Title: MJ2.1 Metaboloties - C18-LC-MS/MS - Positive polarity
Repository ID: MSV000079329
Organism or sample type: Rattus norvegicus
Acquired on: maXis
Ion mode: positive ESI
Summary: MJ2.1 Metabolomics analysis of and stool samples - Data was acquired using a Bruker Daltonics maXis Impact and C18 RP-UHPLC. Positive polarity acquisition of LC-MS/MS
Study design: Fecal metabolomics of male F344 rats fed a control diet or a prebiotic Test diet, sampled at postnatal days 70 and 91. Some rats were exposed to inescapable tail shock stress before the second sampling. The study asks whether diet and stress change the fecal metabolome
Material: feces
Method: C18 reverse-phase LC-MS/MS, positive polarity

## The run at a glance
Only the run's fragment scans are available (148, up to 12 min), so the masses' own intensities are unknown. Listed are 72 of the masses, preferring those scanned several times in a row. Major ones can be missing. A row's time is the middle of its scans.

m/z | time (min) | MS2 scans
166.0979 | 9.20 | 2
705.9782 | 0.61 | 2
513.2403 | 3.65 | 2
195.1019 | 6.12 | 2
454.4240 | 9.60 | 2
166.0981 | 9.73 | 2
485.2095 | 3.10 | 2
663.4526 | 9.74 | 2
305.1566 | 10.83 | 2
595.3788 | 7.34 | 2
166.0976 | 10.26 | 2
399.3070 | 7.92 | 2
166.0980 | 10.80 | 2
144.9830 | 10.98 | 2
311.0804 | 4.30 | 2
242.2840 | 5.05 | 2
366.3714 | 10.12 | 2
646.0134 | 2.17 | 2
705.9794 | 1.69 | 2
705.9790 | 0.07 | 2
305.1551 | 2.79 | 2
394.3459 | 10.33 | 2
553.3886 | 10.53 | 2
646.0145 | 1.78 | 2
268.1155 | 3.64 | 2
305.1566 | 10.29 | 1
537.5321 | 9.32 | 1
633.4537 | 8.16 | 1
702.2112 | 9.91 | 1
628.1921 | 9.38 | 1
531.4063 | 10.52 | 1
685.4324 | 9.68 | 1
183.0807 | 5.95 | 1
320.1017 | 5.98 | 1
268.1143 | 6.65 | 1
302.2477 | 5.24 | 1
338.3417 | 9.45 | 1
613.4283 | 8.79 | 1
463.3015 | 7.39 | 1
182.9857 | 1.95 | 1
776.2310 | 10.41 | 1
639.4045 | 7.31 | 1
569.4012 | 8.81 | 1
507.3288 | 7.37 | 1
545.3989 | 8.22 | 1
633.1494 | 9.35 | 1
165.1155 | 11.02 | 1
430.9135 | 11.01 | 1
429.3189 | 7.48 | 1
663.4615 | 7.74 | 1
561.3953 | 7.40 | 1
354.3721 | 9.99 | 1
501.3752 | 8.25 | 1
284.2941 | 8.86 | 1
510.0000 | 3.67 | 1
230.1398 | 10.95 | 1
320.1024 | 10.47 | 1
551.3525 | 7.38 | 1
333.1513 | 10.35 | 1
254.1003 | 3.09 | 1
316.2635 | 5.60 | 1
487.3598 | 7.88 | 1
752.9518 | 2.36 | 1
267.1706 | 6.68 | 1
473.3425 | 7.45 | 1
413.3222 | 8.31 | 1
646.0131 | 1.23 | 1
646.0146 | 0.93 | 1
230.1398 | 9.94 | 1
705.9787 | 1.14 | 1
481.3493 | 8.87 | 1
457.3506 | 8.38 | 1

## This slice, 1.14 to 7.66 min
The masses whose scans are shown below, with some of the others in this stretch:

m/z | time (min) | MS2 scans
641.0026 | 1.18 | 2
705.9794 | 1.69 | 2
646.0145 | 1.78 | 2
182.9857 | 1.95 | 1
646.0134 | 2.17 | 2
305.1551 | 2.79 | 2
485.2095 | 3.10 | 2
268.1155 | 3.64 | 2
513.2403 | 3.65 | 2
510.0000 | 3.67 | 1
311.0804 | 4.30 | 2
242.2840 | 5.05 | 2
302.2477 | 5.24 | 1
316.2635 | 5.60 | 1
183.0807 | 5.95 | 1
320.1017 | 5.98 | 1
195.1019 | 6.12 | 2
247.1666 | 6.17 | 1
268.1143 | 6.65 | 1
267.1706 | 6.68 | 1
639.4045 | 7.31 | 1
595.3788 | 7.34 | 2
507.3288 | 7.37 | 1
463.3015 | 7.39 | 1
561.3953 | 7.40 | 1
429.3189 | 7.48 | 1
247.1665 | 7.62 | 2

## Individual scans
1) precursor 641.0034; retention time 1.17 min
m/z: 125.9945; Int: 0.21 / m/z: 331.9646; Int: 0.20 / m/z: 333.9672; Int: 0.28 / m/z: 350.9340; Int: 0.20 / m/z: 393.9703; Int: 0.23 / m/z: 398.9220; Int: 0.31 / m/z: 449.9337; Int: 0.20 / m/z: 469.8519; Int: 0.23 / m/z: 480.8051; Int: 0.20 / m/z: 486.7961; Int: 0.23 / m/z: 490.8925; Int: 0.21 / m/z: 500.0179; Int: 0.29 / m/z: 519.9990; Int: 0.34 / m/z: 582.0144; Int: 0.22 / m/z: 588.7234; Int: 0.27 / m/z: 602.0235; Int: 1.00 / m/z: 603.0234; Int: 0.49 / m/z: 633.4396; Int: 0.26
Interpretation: Reads as inorganic or metal-containing ion. Estimated probability 0.65.

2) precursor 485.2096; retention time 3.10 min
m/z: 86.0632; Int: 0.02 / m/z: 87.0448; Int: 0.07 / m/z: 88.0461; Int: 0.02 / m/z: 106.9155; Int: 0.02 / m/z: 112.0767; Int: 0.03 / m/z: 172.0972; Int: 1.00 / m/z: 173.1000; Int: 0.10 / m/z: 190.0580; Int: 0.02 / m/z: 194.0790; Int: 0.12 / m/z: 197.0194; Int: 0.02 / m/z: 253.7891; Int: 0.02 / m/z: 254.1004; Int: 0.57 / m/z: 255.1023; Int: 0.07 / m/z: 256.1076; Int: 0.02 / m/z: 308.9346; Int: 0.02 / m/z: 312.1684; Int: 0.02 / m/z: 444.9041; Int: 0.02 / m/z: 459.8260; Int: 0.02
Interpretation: Tentative composition C20H34N2NaO10+. Estimated probability 0.89. Likely class: Carboxylic acids and derivatives.
Peak assignments:
- m/z 87.0448 C4H7O2+
- m/z 172.0972 C8H14NO3+
- m/z 194.0790 C8H13NNaO3+
- m/z 254.1004 C10H17NNaO5+

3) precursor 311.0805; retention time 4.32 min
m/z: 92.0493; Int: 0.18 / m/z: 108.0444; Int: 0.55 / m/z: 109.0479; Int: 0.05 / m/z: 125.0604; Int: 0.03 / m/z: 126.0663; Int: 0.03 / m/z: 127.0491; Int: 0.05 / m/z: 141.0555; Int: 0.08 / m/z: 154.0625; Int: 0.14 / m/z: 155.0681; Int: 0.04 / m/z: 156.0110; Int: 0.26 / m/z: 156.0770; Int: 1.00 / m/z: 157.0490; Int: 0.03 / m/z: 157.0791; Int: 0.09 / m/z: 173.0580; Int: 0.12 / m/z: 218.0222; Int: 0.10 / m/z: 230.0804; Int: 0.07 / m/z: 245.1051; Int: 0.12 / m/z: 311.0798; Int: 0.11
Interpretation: Likely Sulfadimethoxine, COc1cc(NS(=O)(=O)c2ccc(N)cc2)nc(OC)n1 (C12H14N4O4S, [M+H]+). Estimated probability 0.77. Likely class: Benzene and substituted derivatives.
Structure candidates for C12H14N4O4S [M+H]+, most likely first:
- Sulfadimethoxine, COc1cc(NS(=O)(=O)c2ccc(N)cc2)nc(OC)n1, p=77%
- sulphamoprine, COc1cc(OC)nc(NS(=O)(=O)c2ccc(N)cc2)n1, p=9%
- Sulfadoxine, COc1ncnc(NS(=O)(=O)c2ccc(N)cc2)c1OC, p=5%
- none of these, p=9%
Peak assignments:
- m/z 92.0493 C6H6N+ (*c1ccc(N)cc1)
- m/z 108.0444 C6H6NO+
- m/z 141.0555 C7H9O3+
- m/z 154.0625 C8H10O3+•
- m/z 156.0110 C6H6NO2S+ (*S(=O)(=O)c1ccc(N)cc1)
- m/z 156.0770 C6H10N3O2+ (*Nc1cc(OC)nc(OC)n1)
- m/z 173.0580 C9H7N3O+•
- m/z 218.0222 C6H8N3O4S+ (*S(=O)(=O)Nc1cc(OC)nc(OC)n1)
- m/z 311.0798 precursor

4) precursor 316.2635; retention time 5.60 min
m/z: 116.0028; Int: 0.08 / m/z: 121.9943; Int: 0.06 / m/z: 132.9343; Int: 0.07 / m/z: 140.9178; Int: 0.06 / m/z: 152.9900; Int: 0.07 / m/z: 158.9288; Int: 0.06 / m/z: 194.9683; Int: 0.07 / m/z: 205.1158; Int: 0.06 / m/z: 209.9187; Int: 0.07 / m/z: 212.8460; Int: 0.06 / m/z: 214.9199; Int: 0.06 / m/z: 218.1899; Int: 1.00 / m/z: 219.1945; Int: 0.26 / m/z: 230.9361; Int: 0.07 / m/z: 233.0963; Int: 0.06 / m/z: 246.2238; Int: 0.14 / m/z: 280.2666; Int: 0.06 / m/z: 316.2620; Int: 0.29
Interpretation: Tentative composition C21H34NO+. Estimated probability 0.55.
Peak assignments:
- m/z 218.1899 C15H24N+
- m/z 316.2620 precursor

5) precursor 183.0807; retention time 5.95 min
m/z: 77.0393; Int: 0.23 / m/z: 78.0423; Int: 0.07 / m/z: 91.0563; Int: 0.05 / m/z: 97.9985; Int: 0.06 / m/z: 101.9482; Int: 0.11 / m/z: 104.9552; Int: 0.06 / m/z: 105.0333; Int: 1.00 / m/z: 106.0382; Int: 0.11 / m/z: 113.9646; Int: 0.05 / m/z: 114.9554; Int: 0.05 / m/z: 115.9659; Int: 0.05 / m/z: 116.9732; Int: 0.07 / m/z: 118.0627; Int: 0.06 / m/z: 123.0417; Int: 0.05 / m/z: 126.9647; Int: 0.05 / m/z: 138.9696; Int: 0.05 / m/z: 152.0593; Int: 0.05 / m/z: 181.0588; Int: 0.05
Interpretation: Tentatively Benzophenone, O=C(c1ccccc1)c1ccccc1 (C13H10O, [M+H]+). Estimated probability 0.56. Likely class: Benzene and substituted derivatives.
Structure candidates for C13H10O [M+H]+, most likely first:
- Benzophenone, O=C(c1ccccc1)c1ccccc1, p=56%
- Carlina oxide, C(#Cc1ccco1)Cc1ccccc1, p=4%
- none of these, p=40%
Peak assignments:
- m/z 77.0393 C6H5+
- m/z 105.0333 C7H5O+

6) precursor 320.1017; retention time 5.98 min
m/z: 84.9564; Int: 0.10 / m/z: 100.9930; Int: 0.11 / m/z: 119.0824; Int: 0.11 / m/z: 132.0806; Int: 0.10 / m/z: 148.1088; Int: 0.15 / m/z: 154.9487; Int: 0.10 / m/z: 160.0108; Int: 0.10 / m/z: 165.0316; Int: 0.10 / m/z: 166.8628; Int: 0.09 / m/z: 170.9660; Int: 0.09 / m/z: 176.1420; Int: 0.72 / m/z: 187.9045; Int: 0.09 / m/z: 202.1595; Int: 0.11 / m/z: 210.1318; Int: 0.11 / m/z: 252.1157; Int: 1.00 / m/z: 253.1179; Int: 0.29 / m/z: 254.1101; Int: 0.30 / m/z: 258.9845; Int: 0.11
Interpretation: Composition C15H20ClNNaO3+; not identified further. A better scan would help confirm this.

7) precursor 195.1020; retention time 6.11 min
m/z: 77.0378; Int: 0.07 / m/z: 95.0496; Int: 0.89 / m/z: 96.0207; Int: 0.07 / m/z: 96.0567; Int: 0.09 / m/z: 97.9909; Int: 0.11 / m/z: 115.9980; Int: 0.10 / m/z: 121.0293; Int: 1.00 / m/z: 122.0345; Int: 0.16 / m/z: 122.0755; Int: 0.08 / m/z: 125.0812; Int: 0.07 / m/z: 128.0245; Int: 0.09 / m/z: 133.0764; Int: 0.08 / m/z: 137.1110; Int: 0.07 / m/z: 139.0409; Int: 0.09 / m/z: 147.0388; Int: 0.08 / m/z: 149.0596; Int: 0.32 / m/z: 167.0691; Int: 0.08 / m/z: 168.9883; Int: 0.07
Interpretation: Ion C11H15O3+, likely [M+H]+ of C11H14O3; structure open. Estimated probability 0.90.
Structure candidates for C11H14O3 [M+H]+, most likely first:
- Butyl paraben, CCCCOC(=O)c1ccc(O)cc1, p=26%
- Isobutyl 4-hydroxybenzoate, CC(C)COC(=O)c1ccc(O)cc1, p=5%
- Butyl salicylate, CCCCOC(=O)c1ccccc1O, p=3%
- none of these, p=66%
Peak assignments:
- m/z 77.0378 C6H5+
- m/z 95.0496 C6H7O+
- m/z 121.0293 C7H5O2+
- m/z 149.0596 C9H9O2+

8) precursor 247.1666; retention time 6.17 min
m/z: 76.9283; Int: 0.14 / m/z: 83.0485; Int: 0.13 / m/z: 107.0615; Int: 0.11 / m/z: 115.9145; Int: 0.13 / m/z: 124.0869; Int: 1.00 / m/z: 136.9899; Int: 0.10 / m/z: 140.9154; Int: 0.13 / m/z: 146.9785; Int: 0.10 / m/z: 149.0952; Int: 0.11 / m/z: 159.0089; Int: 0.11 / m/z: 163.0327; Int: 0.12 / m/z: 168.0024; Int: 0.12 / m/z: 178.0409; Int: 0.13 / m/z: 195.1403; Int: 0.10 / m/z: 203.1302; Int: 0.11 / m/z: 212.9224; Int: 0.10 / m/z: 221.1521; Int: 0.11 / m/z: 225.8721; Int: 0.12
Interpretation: Tentative composition C12H19N6+. This spectrum alone may not be enough to confirm it.

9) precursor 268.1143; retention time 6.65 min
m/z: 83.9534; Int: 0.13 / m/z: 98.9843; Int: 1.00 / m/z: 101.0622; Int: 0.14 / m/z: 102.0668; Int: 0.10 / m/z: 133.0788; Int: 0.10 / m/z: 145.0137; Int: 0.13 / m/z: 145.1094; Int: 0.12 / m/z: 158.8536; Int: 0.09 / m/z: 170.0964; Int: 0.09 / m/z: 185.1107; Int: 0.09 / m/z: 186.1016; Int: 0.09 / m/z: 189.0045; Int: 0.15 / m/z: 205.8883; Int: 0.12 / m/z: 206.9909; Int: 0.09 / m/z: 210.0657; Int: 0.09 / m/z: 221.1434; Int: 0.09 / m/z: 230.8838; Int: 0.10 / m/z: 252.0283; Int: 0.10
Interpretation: Low-mass fragments fit 170.0964 C12H12N+, 145.0137 C5H5O5+. No formula scored well. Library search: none.

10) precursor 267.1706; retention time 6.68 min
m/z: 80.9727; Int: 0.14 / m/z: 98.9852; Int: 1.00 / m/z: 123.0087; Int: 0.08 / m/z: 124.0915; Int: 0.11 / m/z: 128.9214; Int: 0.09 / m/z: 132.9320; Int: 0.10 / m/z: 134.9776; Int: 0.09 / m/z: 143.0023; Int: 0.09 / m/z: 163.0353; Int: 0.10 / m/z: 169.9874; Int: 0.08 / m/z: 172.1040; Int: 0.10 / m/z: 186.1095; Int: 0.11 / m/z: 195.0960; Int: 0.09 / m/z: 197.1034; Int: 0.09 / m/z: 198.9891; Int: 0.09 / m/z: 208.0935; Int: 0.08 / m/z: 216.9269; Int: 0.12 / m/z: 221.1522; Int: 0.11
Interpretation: Tentative composition C12H28O4P+. A better scan would help confirm this.

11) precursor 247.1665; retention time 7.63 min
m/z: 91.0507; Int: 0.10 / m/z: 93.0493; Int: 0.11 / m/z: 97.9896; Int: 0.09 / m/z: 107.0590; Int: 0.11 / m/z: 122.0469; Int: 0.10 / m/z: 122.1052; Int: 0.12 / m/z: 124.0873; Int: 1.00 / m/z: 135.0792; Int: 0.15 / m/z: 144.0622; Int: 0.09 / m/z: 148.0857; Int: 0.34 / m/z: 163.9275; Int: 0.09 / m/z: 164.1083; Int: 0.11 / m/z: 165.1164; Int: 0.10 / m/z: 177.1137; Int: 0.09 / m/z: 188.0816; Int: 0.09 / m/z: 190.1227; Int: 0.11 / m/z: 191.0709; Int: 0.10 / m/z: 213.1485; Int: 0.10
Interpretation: Tentative composition C12H19N6+. A better scan would help confirm this. Estimated probability 0.83.
Peak assignments:
- m/z 124.0873 C6H10N3+
- m/z 135.0792 C7H9N3+•

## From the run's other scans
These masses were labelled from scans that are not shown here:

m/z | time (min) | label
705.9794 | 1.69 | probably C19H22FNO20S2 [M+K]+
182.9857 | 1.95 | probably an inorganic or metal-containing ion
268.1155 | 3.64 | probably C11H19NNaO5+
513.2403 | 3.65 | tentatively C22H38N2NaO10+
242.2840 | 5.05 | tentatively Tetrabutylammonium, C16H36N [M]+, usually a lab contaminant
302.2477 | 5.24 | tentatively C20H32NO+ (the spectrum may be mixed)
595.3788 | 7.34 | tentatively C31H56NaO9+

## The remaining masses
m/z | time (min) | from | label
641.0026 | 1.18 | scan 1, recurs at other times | probably an inorganic or metal-containing ion (perhaps background, or a peak's tail)
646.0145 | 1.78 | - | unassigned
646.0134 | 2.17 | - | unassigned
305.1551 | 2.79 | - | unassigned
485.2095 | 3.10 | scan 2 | tentatively C20H34N2NaO10+
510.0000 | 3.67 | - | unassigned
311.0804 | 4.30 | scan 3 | likely Sulfadimethoxine, C12H14N4O4S [M+H]+, often an added standard
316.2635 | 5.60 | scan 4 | tentatively C21H34NO+
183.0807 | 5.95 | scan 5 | tentatively Benzophenone, C13H10O [M+H]+, usually a lab contaminant
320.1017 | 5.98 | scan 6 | probably C15H20ClNNaO3+
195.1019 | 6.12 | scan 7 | probably C11H14O3 [M+H]+
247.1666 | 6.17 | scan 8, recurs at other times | tentatively C12H19N6+ (perhaps background, or a peak's tail)
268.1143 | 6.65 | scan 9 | unassigned
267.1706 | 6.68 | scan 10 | tentatively C12H28O4P+
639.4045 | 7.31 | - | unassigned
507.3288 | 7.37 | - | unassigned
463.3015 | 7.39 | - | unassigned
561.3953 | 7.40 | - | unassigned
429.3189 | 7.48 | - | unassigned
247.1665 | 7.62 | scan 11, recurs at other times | tentatively C12H19N6+ (perhaps background, or a peak's tail)